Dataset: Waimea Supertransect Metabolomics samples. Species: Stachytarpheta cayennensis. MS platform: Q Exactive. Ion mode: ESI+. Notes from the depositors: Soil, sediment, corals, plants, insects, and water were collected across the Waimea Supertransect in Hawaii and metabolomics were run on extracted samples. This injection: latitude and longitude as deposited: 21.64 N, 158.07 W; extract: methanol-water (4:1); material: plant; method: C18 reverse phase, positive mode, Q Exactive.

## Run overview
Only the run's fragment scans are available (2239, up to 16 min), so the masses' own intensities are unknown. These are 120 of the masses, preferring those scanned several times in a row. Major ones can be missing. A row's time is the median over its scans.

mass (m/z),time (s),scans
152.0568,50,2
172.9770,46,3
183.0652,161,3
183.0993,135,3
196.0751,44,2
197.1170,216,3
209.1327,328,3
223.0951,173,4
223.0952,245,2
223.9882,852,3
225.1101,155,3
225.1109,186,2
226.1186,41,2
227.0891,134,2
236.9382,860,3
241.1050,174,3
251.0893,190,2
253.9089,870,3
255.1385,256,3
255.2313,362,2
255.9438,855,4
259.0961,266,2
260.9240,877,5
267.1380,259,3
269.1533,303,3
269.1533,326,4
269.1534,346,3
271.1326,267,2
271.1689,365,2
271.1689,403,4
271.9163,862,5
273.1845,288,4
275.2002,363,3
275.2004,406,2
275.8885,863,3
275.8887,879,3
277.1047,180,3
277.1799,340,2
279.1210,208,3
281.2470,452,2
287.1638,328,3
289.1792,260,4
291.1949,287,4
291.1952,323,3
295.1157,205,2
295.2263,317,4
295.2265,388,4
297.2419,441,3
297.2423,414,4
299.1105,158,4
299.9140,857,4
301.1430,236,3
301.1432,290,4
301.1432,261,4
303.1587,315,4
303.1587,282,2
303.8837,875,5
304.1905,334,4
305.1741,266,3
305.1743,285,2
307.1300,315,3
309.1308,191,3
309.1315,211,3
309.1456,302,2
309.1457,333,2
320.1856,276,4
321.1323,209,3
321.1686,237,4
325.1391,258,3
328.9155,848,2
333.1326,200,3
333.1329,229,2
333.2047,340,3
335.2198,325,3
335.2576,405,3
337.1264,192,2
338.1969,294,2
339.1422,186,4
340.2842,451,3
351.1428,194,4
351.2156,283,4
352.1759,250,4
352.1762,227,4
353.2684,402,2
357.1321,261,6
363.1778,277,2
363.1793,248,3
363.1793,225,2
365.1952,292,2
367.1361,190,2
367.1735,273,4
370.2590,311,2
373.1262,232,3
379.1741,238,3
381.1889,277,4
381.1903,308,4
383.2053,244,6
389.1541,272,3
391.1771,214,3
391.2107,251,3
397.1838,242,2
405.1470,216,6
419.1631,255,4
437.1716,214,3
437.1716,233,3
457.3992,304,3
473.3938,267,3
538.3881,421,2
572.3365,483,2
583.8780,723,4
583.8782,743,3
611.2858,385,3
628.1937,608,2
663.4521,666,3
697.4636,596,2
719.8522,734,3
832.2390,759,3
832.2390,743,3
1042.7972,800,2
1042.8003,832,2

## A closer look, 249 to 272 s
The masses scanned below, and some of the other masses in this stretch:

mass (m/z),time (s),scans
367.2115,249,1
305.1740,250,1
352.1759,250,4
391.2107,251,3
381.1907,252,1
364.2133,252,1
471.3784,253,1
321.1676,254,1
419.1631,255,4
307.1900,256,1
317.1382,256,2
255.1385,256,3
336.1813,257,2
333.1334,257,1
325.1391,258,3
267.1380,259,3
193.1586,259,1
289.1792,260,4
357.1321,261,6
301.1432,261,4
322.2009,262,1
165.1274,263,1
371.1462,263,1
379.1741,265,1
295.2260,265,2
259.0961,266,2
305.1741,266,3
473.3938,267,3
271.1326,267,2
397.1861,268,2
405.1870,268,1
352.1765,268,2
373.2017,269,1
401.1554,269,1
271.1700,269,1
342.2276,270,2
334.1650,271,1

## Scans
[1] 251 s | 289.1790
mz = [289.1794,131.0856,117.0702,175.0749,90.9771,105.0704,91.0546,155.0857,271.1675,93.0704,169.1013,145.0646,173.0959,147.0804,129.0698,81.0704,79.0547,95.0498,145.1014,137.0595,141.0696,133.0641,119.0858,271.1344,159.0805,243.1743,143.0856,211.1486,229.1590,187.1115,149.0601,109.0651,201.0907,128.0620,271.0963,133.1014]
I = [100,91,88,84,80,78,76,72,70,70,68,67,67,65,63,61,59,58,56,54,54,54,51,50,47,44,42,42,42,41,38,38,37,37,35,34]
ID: Ion formula C18H25O3+; adduct and structure open. (p = 0.99).
Assigned peaks: m/z 289.1794 C18H25O3+ precursor; m/z 243.1743 C17H23O+; m/z 229.1590 C16H21O+; m/z 211.1486 C16H19+; m/z 201.0907 C13H13O2+; m/z 187.1115 C13H15O+; m/z 175.0749 C11H11O2+; m/z 173.0959 C12H13O+; m/z 169.1013 C13H13+; m/z 159.0805 C11H11O+; m/z 155.0857 C12H11+; m/z 149.0601 C9H9O2+; m/z 147.0804 C10H11O+; m/z 145.1014 C11H13+; m/z 145.0646 C10H9O+; m/z 143.0856 C11H11+; m/z 141.0696 C11H9+; m/z 137.0595 C8H9O2+; m/z 133.1014 C10H13+; m/z 133.0641 C9H9O+; m/z 131.0856 C10H11+; m/z 129.0698 C10H9+; m/z 128.0620 C10H8+•; m/z 119.0858 C9H11+; m/z 117.0702 C9H9+; m/z 109.0651 C7H9O+; m/z 105.0704 C8H9+; m/z 95.0498 C6H7O+; m/z 93.0704 C7H9+; m/z 91.0546 C7H7+; m/z 81.0704 C6H9+; m/z 79.0547 C6H7+

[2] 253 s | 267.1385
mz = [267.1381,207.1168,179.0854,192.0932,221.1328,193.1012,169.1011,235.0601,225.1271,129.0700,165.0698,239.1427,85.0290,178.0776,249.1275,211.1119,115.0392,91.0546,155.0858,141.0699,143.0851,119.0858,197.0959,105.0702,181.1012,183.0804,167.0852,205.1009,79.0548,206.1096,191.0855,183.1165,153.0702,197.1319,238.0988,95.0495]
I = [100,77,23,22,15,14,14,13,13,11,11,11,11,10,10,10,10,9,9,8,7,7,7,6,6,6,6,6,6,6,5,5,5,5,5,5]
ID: Ion formula C18H19O2+; adduct and structure open. (p = 1.00).
Assigned peaks: m/z 267.1381 C18H19O2+ precursor; m/z 249.1275 C18H17O+; m/z 239.1427 C17H19O+; m/z 225.1271 C16H17O+; m/z 221.1328 C17H17+; m/z 211.1119 C15H15O+; m/z 207.1168 C16H15+; m/z 205.1009 C16H13+; m/z 197.1319 C15H17+; m/z 197.0959 C14H13O+; m/z 193.1012 C15H13+; m/z 192.0932 C15H12+•; m/z 191.0855 C15H11+; m/z 183.1165 C14H15+; m/z 183.0804 C13H11O+; m/z 181.1012 C14H13+; m/z 179.0854 C14H11+; m/z 178.0776 C14H10+•; m/z 169.1011 C13H13+; m/z 167.0852 C13H11+; m/z 165.0698 C13H9+; m/z 155.0858 C12H11+; m/z 153.0702 C12H9+; m/z 143.0851 C11H11+; m/z 141.0699 C11H9+; m/z 129.0700 C10H9+; m/z 119.0858 C9H11+; m/z 105.0702 C8H9+; m/z 95.0495 C6H7O+; m/z 91.0546 C7H7+; m/z 85.0290 C4H5O2+; m/z 79.0548 C6H7+

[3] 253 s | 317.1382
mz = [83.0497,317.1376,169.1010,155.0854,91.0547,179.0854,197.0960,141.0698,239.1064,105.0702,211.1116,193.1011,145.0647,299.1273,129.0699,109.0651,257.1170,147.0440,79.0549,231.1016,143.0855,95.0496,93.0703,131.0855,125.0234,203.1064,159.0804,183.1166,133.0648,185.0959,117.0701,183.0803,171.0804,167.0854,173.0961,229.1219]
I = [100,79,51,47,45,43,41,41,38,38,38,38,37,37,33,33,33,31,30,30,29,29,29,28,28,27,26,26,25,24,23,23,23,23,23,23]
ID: Ion formula C18H21O5+; adduct and structure open. (p = 1.00).
Assigned peaks: m/z 317.1376 C18H21O5+ precursor; m/z 299.1273 C18H19O4+; m/z 257.1170 C16H17O3+; m/z 239.1064 C16H15O2+; m/z 231.1016 C14H15O3+; m/z 229.1219 C15H17O2+; m/z 211.1116 C15H15O+; m/z 203.1064 C13H15O2+; m/z 197.0960 C14H13O+; m/z 193.1011 C15H13+; m/z 185.0959 C13H13O+; m/z 183.1166 C14H15+; m/z 183.0803 C13H11O+; m/z 179.0854 C14H11+; m/z 173.0961 C12H13O+; m/z 171.0804 C12H11O+; m/z 169.1010 C13H13+; m/z 167.0854 C13H11+; m/z 159.0804 C11H11O+; m/z 155.0854 C12H11+; m/z 147.0440 C9H7O2+; m/z 145.0647 C10H9O+; m/z 143.0855 C11H11+; m/z 141.0698 C11H9+; m/z 133.0648 C9H9O+; m/z 131.0855 C10H11+; m/z 129.0699 C10H9+; m/z 125.0234 C6H5O3+; m/z 117.0701 C9H9+; m/z 109.0651 C7H9O+; m/z 105.0702 C8H9+; m/z 95.0496 C6H7O+; m/z 93.0703 C7H9+; m/z 91.0547 C7H7+; m/z 83.0497 C5H7O+; m/z 79.0549 C6H7+

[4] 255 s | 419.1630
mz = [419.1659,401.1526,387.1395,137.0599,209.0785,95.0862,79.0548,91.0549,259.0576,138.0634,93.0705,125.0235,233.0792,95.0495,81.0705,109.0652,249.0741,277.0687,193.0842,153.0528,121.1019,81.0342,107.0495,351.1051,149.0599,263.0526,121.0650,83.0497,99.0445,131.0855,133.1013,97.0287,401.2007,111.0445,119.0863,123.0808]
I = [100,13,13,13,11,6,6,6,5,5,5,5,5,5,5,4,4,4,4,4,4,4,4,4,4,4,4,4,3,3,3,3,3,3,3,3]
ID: Tentative composition C21H27N2O5S+. (p = 0.57).
Assigned peaks: m/z 419.1659 C21H27N2O5S+ precursor; m/z 401.1526 C21H25N2O4S+; m/z 387.1395 C20H23N2O4S+; m/z 277.0687 C18H13OS+; m/z 259.0576 C18H11S+; m/z 149.0599 C9H9O2+; m/z 137.0599 C8H9O2+; m/z 133.1013 C10H13+; m/z 131.0855 C10H11+; m/z 125.0235 C6H5O3+; m/z 123.0808 C8H11O+; m/z 121.1019 C9H13+; m/z 121.0650 C8H9O+; m/z 119.0863 C9H11+; m/z 111.0445 C6H7O2+; m/z 109.0652 C7H9O+; m/z 107.0495 C7H7O+; m/z 99.0445 C5H7O2+; m/z 97.0287 C5H5O2+; m/z 95.0862 C7H11+; m/z 95.0495 C6H7O+; m/z 93.0705 C7H9+; m/z 91.0549 C7H7+; m/z 83.0497 C5H7O+; m/z 81.0705 C6H9+; m/z 81.0342 C5H5O+; m/z 79.0548 C6H7+

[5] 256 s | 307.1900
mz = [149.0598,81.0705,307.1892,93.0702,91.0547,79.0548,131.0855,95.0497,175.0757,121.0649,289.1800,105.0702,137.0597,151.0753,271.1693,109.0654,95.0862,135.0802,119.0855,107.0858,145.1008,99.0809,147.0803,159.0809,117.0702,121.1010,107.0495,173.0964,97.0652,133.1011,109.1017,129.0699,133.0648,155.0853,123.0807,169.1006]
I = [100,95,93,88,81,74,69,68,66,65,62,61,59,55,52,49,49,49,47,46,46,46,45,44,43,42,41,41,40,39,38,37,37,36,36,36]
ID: Ion formula C18H27O4+; adduct and structure open. (p = 1.00).
Assigned peaks: m/z 307.1892 C18H27O4+ precursor; m/z 289.1800 C18H25O3+; m/z 271.1693 C18H23O2+; m/z 175.0757 C11H11O2+; m/z 173.0964 C12H13O+; m/z 159.0809 C11H11O+; m/z 155.0853 C12H11+; m/z 151.0753 C9H11O2+; m/z 149.0598 C9H9O2+; m/z 147.0803 C10H11O+; m/z 145.1008 C11H13+; m/z 137.0597 C8H9O2+; m/z 135.0802 C9H11O+; m/z 133.1011 C10H13+; m/z 133.0648 C9H9O+; m/z 131.0855 C10H11+; m/z 129.0699 C10H9+; m/z 123.0807 C8H11O+; m/z 121.1010 C9H13+; m/z 121.0649 C8H9O+; m/z 119.0855 C9H11+; m/z 117.0702 C9H9+; m/z 109.1017 C8H13+; m/z 109.0654 C7H9O+; m/z 107.0858 C8H11+; m/z 107.0495 C7H7O+; m/z 105.0702 C8H9+; m/z 99.0809 C6H11O+; m/z 97.0652 C6H9O+; m/z 95.0862 C7H11+; m/z 95.0497 C6H7O+; m/z 93.0702 C7H9+; m/z 91.0547 C7H7+; m/z 81.0705 C6H9+; m/z 79.0548 C6H7+

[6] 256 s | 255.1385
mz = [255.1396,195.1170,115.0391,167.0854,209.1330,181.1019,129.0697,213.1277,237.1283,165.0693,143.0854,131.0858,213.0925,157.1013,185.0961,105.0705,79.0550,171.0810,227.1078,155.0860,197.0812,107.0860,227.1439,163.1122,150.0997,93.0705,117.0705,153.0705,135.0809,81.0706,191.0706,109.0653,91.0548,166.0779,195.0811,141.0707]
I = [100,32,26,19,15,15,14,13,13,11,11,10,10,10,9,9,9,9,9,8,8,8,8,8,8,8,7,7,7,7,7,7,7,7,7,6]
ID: Tentative composition C17H19O2+. May be an in-source fragment. (p = 0.90).
Assigned peaks: m/z 255.1396 C17H19O2+ precursor; m/z 237.1283 C17H17O+; m/z 227.1439 C16H19O+; m/z 227.1078 C15H15O2+; m/z 213.1277 C15H17O+; m/z 213.0925 C14H13O2+; m/z 209.1330 C16H17+; m/z 195.1170 C15H15+; m/z 195.0811 C14H11O+; m/z 185.0961 C13H13O+; m/z 181.1019 C14H13+; m/z 171.0810 C12H11O+; m/z 167.0854 C13H11+; m/z 166.0779 C13H10+•; m/z 165.0693 C13H9+; m/z 163.1122 C11H15O+; m/z 157.1013 C12H13+; m/z 155.0860 C12H11+; m/z 153.0705 C12H9+; m/z 143.0854 C11H11+; m/z 141.0707 C11H9+; m/z 135.0809 C9H11O+; m/z 131.0858 C10H11+; m/z 129.0697 C10H9+; m/z 117.0705 C9H9+; m/z 109.0653 C7H9O+; m/z 107.0860 C8H11+; m/z 105.0705 C8H9+; m/z 93.0705 C7H9+; m/z 91.0548 C7H7+; m/z 81.0706 C6H9+; m/z 79.0550 C6H7+

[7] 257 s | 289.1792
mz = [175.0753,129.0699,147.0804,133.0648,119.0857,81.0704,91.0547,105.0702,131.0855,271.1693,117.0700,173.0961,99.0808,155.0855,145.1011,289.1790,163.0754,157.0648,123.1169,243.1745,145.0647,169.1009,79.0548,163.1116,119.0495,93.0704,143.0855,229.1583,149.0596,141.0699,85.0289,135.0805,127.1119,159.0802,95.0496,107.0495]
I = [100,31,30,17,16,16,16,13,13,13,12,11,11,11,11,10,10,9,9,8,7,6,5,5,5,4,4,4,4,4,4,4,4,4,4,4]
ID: Ion formula C18H25O3+; adduct and structure open. (p = 1.00).
Assigned peaks: m/z 289.1790 C18H25O3+ precursor; m/z 271.1693 C18H23O2+; m/z 243.1745 C17H23O+; m/z 229.1583 C16H21O+; m/z 175.0753 C11H11O2+; m/z 173.0961 C12H13O+; m/z 169.1009 C13H13+; m/z 163.1116 C11H15O+; m/z 163.0754 C10H11O2+; m/z 157.0648 C11H9O+; m/z 155.0855 C12H11+; m/z 149.0596 C9H9O2+; m/z 147.0804 C10H11O+; m/z 145.1011 C11H13+; m/z 145.0647 C10H9O+; m/z 143.0855 C11H11+; m/z 141.0699 C11H9+; m/z 133.0648 C9H9O+; m/z 131.0855 C10H11+; m/z 129.0699 C10H9+; m/z 123.1169 C9H15+; m/z 119.0857 C9H11+; m/z 119.0495 C8H7O+; m/z 117.0700 C9H9+; m/z 105.0702 C8H9+; m/z 99.0808 C6H11O+; m/z 93.0704 C7H9+; m/z 91.0547 C7H7+; m/z 85.0289 C4H5O2+; m/z 81.0704 C6H9+; m/z 79.0548 C6H7+

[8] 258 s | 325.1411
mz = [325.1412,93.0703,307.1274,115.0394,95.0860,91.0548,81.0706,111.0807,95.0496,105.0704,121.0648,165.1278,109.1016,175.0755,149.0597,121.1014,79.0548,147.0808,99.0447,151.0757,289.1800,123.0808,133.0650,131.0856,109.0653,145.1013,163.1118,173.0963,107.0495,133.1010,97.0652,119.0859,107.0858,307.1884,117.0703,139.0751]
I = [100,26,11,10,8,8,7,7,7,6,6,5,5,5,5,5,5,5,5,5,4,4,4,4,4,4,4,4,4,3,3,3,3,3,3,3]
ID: Tentative composition C18H22NaO4+. Another ion of the same compound would help confirm this. (p = 0.79).
Assigned peaks: m/z 325.1412 C18H22NaO4+ precursor; m/z 175.0755 C11H11O2+; m/z 173.0963 C12H13O+; m/z 165.1278 C11H17O+; m/z 163.1118 C11H15O+; m/z 151.0757 C9H11O2+; m/z 149.0597 C9H9O2+; m/z 147.0808 C10H11O+; m/z 145.1013 C11H13+; m/z 139.0751 C8H11O2+; m/z 133.1010 C10H13+; m/z 133.0650 C9H9O+; m/z 131.0856 C10H11+; m/z 123.0808 C8H11O+; m/z 121.1014 C9H13+; m/z 121.0648 C8H9O+; m/z 119.0859 C9H11+; m/z 117.0703 C9H9+; m/z 115.0394 C5H7O3+; m/z 111.0807 C7H11O+; m/z 109.1016 C8H13+; m/z 109.0653 C7H9O+; m/z 107.0858 C8H11+; m/z 107.0495 C7H7O+; m/z 105.0704 C8H9+; m/z 99.0447 C5H7O2+; m/z 97.0652 C6H9O+; m/z 95.0860 C7H11+; m/z 95.0496 C6H7O+; m/z 93.0703 C7H9+; m/z 91.0548 C7H7+; m/z 81.0706 C6H9+; m/z 79.0548 C6H7+

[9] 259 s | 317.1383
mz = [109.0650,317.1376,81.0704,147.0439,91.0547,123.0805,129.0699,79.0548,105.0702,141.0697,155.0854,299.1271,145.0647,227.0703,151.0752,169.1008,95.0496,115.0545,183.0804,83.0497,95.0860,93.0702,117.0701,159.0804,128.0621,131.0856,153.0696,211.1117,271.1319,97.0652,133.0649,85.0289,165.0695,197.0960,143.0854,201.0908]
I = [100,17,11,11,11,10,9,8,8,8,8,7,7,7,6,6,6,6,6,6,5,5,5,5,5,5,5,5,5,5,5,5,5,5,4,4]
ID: Ion formula C18H21O5+; adduct and structure open. (p = 1.00).
Assigned peaks: m/z 317.1376 C18H21O5+ precursor; m/z 299.1271 C18H19O4+; m/z 271.1319 C17H19O3+; m/z 227.0703 C14H11O3+; m/z 211.1117 C15H15O+; m/z 201.0908 C13H13O2+; m/z 197.0960 C14H13O+; m/z 183.0804 C13H11O+; m/z 169.1008 C13H13+; m/z 165.0695 C13H9+; m/z 159.0804 C11H11O+; m/z 155.0854 C12H11+; m/z 153.0696 C12H9+; m/z 151.0752 C9H11O2+; m/z 147.0439 C9H7O2+; m/z 145.0647 C10H9O+; m/z 143.0854 C11H11+; m/z 141.0697 C11H9+; m/z 133.0649 C9H9O+; m/z 131.0856 C10H11+; m/z 129.0699 C10H9+; m/z 123.0805 C8H11O+; m/z 117.0701 C9H9+; m/z 115.0545 C9H7+; m/z 109.0650 C7H9O+; m/z 105.0702 C8H9+; m/z 97.0652 C6H9O+; m/z 95.0860 C7H11+; m/z 95.0496 C6H7O+; m/z 93.0702 C7H9+; m/z 91.0547 C7H7+; m/z 85.0289 C4H5O2+; m/z 83.0497 C5H7O+; m/z 81.0704 C6H9+; m/z 79.0548 C6H7+

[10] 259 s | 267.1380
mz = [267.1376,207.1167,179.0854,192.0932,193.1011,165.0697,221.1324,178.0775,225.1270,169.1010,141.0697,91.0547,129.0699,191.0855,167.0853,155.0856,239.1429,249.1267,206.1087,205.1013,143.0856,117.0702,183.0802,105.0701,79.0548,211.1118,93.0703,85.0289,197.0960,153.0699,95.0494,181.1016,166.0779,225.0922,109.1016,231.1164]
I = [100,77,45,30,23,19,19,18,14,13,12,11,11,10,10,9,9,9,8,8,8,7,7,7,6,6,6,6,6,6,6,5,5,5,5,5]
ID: Ion formula C18H19O2+; adduct and structure open. (p = 1.00).
Assigned peaks: m/z 267.1376 C18H19O2+ precursor; m/z 249.1267 C18H17O+; m/z 239.1429 C17H19O+; m/z 231.1164 C18H15+; m/z 225.1270 C16H17O+; m/z 225.0922 C15H13O2+; m/z 221.1324 C17H17+; m/z 211.1118 C15H15O+; m/z 207.1167 C16H15+; m/z 206.1087 C16H14+•; m/z 205.1013 C16H13+; m/z 197.0960 C14H13O+; m/z 193.1011 C15H13+; m/z 192.0932 C15H12+•; m/z 191.0855 C15H11+; m/z 183.0802 C13H11O+; m/z 181.1016 C14H13+; m/z 179.0854 C14H11+; m/z 178.0775 C14H10+•; m/z 169.1010 C13H13+; m/z 167.0853 C13H11+; m/z 165.0697 C13H9+; m/z 155.0856 C12H11+; m/z 153.0699 C12H9+; m/z 143.0856 C11H11+; m/z 141.0697 C11H9+; m/z 129.0699 C10H9+; m/z 117.0702 C9H9+; m/z 109.1016 C8H13+; m/z 105.0701 C8H9+; m/z 95.0494 C6H7O+; m/z 93.0703 C7H9+; m/z 91.0547 C7H7+; m/z 85.0289 C4H5O2+; m/z 79.0548 C6H7+

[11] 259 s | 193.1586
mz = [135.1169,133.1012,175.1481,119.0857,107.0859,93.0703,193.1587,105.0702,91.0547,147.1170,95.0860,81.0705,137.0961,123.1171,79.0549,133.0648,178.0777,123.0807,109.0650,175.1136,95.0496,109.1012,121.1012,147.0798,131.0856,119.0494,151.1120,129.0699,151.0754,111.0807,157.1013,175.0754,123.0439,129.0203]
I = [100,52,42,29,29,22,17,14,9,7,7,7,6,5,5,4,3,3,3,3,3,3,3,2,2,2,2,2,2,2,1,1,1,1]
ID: Ion C13H21O+, likely [M+H]+ of C13H20O; structure open. (p = 0.79).
Assigned peaks: m/z 193.1587 C13H21O+ precursor; m/z 175.1481 C13H19+; m/z 147.1170 C11H15+; m/z 137.0961 C9H13O+; m/z 135.1169 C10H15+; m/z 133.1012 C10H13+; m/z 123.1171 C9H15+; m/z 119.0857 C9H11+; m/z 107.0859 C8H11+; m/z 105.0702 C8H9+; m/z 95.0860 C7H11+; m/z 93.0703 C7H9+; m/z 91.0547 C7H7+; m/z 81.0705 C6H9+; m/z 79.0549 C6H7+
Ranked candidates for C13H20O [M+H]+: Ionone, CC(=O)C=CC1C(C)=CCCC1(C)C 0.05; 1-(3-methyl-6-prop-1-en-2-ylcyclohex-2-en-1-yl)propan-2-one, C=C(C)C1CCC(C)=CC1CC(C)=O 0.05; pseudoionone, CC(=O)C=CC=C(C)CCC=C(C)C 0.04; something else 0.86

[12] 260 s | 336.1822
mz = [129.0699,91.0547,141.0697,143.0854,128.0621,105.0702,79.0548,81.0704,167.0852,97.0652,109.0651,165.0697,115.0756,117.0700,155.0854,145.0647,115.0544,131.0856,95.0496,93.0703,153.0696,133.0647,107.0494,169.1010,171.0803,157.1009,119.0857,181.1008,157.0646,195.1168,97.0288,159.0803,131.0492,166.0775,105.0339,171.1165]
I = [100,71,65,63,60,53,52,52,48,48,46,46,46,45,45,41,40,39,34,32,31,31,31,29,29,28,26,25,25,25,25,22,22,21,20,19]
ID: Ion C18H26NO5+, likely [M+NH4]+ of C18H22O5; structure open. (p = 0.74).
Assigned peaks: m/z 195.1168 C15H15+; m/z 181.1008 C14H13+; m/z 171.1165 C13H15+; m/z 171.0803 C12H11O+; m/z 169.1010 C13H13+; m/z 167.0852 C13H11+; m/z 166.0775 C13H10+•; m/z 165.0697 C13H9+; m/z 159.0803 C11H11O+; m/z 157.1009 C12H13+; m/z 157.0646 C11H9O+; m/z 155.0854 C12H11+; m/z 153.0696 C12H9+; m/z 145.0647 C10H9O+; m/z 143.0854 C11H11+; m/z 141.0697 C11H9+; m/z 133.0647 C9H9O+; m/z 131.0856 C10H11+; m/z 131.0492 C9H7O+; m/z 129.0699 C10H9+; m/z 128.0621 C10H8+•; m/z 119.0857 C9H11+; m/z 117.0700 C9H9+; m/z 115.0756 C6H11O2+; m/z 115.0544 C9H7+; m/z 109.0651 C7H9O+; m/z 107.0494 C7H7O+; m/z 105.0702 C8H9+; m/z 105.0339 C7H5O+; m/z 97.0652 C6H9O+; m/z 97.0288 C5H5O2+; m/z 95.0496 C6H7O+; m/z 93.0703 C7H9+; m/z 91.0547 C7H7+; m/z 81.0704 C6H9+; m/z 79.0548 C6H7+

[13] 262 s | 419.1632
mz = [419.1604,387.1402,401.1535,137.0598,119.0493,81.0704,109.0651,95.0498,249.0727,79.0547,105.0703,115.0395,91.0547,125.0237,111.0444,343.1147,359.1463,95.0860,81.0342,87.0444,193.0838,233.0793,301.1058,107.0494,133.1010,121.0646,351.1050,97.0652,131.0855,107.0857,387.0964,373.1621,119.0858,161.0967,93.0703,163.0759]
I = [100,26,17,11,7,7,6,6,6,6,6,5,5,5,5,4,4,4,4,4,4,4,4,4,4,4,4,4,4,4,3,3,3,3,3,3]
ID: Neutral losses: H2O to 401.1535. Small ions: 133.1010 C10H13+, 131.0855 C10H11+, 125.0237 C6H5O3+, 119.0858 C9H11+, 115.0395 C5H7O3+, 111.0444 C6H7O2+, 109.0651 C7H9O+, 107.0857 C8H11+, 105.0703 C8H9+, 97.0652 C6H9O+, 95.0860 C7H11+, 95.0498 C6H7O+, 93.0703 C7H9+, 91.0547 C7H7+, 87.0444 C4H7O2+, 81.0704 C6H9+, 81.0342 C5H5O+, 79.0547 C6H7+. Possible markers: 91.0547 (benzyl or tropylium). Candidate ion formulas, none certain: C15H28N2NaO10+, score 0.11.

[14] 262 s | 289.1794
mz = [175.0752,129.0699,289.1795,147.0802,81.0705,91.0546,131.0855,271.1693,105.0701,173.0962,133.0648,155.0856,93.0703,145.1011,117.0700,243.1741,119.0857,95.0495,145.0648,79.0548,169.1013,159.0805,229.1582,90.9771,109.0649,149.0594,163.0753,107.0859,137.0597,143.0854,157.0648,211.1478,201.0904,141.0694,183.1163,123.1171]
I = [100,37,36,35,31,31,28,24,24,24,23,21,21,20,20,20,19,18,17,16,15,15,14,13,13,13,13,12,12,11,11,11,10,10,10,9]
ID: Ion formula C18H25O3+; adduct and structure open. (p = 1.00).
Assigned peaks: m/z 289.1795 C18H25O3+ precursor; m/z 271.1693 C18H23O2+; m/z 243.1741 C17H23O+; m/z 229.1582 C16H21O+; m/z 211.1478 C16H19+; m/z 201.0904 C13H13O2+; m/z 183.1163 C14H15+; m/z 175.0752 C11H11O2+; m/z 173.0962 C12H13O+; m/z 169.1013 C13H13+; m/z 163.0753 C10H11O2+; m/z 159.0805 C11H11O+; m/z 157.0648 C11H9O+; m/z 155.0856 C12H11+; m/z 149.0594 C9H9O2+; m/z 147.0802 C10H11O+; m/z 145.1011 C11H13+; m/z 145.0648 C10H9O+; m/z 143.0854 C11H11+; m/z 141.0694 C11H9+; m/z 137.0597 C8H9O2+; m/z 133.0648 C9H9O+; m/z 131.0855 C10H11+; m/z 129.0699 C10H9+; m/z 123.1171 C9H15+; m/z 119.0857 C9H11+; m/z 117.0700 C9H9+; m/z 109.0649 C7H9O+; m/z 107.0859 C8H11+; m/z 105.0701 C8H9+; m/z 95.0495 C6H7O+; m/z 93.0703 C7H9+; m/z 91.0546 C7H7+; m/z 81.0705 C6H9+; m/z 79.0548 C6H7+

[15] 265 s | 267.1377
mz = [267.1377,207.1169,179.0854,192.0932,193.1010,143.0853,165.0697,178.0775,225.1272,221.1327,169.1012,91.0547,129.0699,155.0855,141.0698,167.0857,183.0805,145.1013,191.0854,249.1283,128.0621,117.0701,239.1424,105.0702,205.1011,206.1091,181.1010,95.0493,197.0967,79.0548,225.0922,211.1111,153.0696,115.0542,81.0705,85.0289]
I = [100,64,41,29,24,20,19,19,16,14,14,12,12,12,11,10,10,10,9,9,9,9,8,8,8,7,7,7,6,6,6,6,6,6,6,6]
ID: Ion formula C18H19O2+; adduct and structure open. (p = 1.00).
Assigned peaks: m/z 267.1377 C18H19O2+ precursor; m/z 249.1283 C18H17O+; m/z 239.1424 C17H19O+; m/z 225.1272 C16H17O+; m/z 225.0922 C15H13O2+; m/z 221.1327 C17H17+; m/z 211.1111 C15H15O+; m/z 207.1169 C16H15+; m/z 206.1091 C16H14+•; m/z 205.1011 C16H13+; m/z 197.0967 C14H13O+; m/z 193.1010 C15H13+; m/z 192.0932 C15H12+•; m/z 191.0854 C15H11+; m/z 183.0805 C13H11O+; m/z 181.1010 C14H13+; m/z 179.0854 C14H11+; m/z 178.0775 C14H10+•; m/z 169.1012 C13H13+; m/z 167.0857 C13H11+; m/z 165.0697 C13H9+; m/z 155.0855 C12H11+; m/z 153.0696 C12H9+; m/z 145.1013 C11H13+; m/z 143.0853 C11H11+; m/z 141.0698 C11H9+; m/z 129.0699 C10H9+; m/z 128.0621 C10H8+•; m/z 117.0701 C9H9+; m/z 115.0542 C9H7+; m/z 105.0702 C8H9+; m/z 95.0493 C6H7O+; m/z 91.0547 C7H7+; m/z 85.0289 C4H5O2+; m/z 81.0705 C6H9+; m/z 79.0548 C6H7+

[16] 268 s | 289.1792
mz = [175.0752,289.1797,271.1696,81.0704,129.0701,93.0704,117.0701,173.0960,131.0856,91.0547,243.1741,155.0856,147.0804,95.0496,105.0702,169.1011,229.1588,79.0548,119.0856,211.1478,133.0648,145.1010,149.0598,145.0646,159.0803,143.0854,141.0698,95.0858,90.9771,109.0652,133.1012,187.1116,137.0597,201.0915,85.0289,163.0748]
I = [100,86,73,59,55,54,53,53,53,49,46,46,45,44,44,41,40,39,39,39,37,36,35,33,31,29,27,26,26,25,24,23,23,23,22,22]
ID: Ion formula C18H25O3+; adduct and structure open. (p = 1.00).
Assigned peaks: m/z 289.1797 C18H25O3+ precursor; m/z 271.1696 C18H23O2+; m/z 243.1741 C17H23O+; m/z 229.1588 C16H21O+; m/z 211.1478 C16H19+; m/z 201.0915 C13H13O2+; m/z 187.1116 C13H15O+; m/z 175.0752 C11H11O2+; m/z 173.0960 C12H13O+; m/z 169.1011 C13H13+; m/z 163.0748 C10H11O2+; m/z 159.0803 C11H11O+; m/z 155.0856 C12H11+; m/z 149.0598 C9H9O2+; m/z 147.0804 C10H11O+; m/z 145.1010 C11H13+; m/z 145.0646 C10H9O+; m/z 143.0854 C11H11+; m/z 141.0698 C11H9+; m/z 137.0597 C8H9O2+; m/z 133.1012 C10H13+; m/z 133.0648 C9H9O+; m/z 131.0856 C10H11+; m/z 129.0701 C10H9+; m/z 119.0856 C9H11+; m/z 117.0701 C9H9+; m/z 109.0652 C7H9O+; m/z 105.0702 C8H9+; m/z 95.0858 C7H11+; m/z 95.0496 C6H7O+; m/z 93.0704 C7H9+; m/z 91.0547 C7H7+; m/z 85.0289 C4H5O2+; m/z 81.0704 C6H9+; m/z 79.0548 C6H7+

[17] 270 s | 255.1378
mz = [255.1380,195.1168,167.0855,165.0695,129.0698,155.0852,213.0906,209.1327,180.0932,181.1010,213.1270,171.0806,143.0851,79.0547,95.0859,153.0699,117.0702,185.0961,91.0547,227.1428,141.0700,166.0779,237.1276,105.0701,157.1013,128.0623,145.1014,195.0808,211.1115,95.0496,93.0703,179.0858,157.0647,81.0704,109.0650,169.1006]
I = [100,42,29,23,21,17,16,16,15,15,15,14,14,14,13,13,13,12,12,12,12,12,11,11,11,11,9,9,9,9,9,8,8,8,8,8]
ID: Ion formula C17H19O2+; adduct and structure open. (p = 1.00).
Assigned peaks: m/z 255.1380 C17H19O2+ precursor; m/z 237.1276 C17H17O+; m/z 227.1428 C16H19O+; m/z 213.1270 C15H17O+; m/z 213.0906 C14H13O2+; m/z 211.1115 C15H15O+; m/z 209.1327 C16H17+; m/z 195.1168 C15H15+; m/z 195.0808 C14H11O+; m/z 185.0961 C13H13O+; m/z 181.1010 C14H13+; m/z 180.0932 C14H12+•; m/z 179.0858 C14H11+; m/z 171.0806 C12H11O+; m/z 169.1006 C13H13+; m/z 167.0855 C13H11+; m/z 166.0779 C13H10+•; m/z 165.0695 C13H9+; m/z 157.1013 C12H13+; m/z 157.0647 C11H9O+; m/z 155.0852 C12H11+; m/z 153.0699 C12H9+; m/z 145.1014 C11H13+; m/z 143.0851 C11H11+; m/z 141.0700 C11H9+; m/z 129.0698 C10H9+; m/z 128.0623 C10H8+•; m/z 117.0702 C9H9+; m/z 109.0650 C7H9O+; m/z 105.0701 C8H9+; m/z 95.0859 C7H11+; m/z 95.0496 C6H7O+; m/z 93.0703 C7H9+; m/z 91.0547 C7H7+; m/z 81.0704 C6H9+; m/z 79.0547 C6H7+

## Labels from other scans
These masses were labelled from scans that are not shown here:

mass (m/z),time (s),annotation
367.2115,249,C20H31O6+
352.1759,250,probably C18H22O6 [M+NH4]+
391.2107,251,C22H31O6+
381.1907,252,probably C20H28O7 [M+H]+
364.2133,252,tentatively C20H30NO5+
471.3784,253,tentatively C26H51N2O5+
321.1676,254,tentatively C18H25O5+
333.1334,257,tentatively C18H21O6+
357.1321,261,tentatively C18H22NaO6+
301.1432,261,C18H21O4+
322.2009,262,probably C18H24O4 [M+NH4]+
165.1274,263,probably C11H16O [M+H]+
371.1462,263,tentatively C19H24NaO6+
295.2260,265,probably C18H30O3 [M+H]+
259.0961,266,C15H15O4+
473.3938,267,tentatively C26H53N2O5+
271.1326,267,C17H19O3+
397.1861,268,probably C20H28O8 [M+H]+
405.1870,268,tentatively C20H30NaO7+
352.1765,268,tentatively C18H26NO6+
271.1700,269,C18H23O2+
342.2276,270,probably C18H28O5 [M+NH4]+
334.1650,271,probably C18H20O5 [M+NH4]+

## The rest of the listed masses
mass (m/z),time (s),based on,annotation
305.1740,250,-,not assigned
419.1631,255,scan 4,tentatively C21H27N2O5S+
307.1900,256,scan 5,C18H27O4+
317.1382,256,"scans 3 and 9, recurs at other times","C18H21O5+ (perhaps background, or a peak's tail)"
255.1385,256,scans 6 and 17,tentatively C17H19O2+
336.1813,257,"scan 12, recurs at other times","probably C18H22O5 [M+NH4]+ (perhaps background, or a peak's tail)"
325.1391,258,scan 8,tentatively C18H22NaO4+
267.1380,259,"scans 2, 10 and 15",C18H19O2+
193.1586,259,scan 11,probably C13H20O [M+H]+
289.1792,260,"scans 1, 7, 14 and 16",C18H25O3+
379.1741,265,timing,probably [M+H-H2O]+ of the molecule that gives 397.1861 (C20H28O8)
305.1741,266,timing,probably [M+H]+ of the molecule that gives 322.2009 (C18H24O4)
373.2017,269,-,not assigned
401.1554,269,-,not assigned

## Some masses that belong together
- At 262 s, 2 masses probably come from one molecule, C18H24O4: 322.2009 [M+NH4]+ and 305.1741 [M+H]+.
- At 268 s, 2 masses probably come from one molecule, C20H28O8: 397.1861 [M+H]+ and 379.1741 [M+H-H2O]+.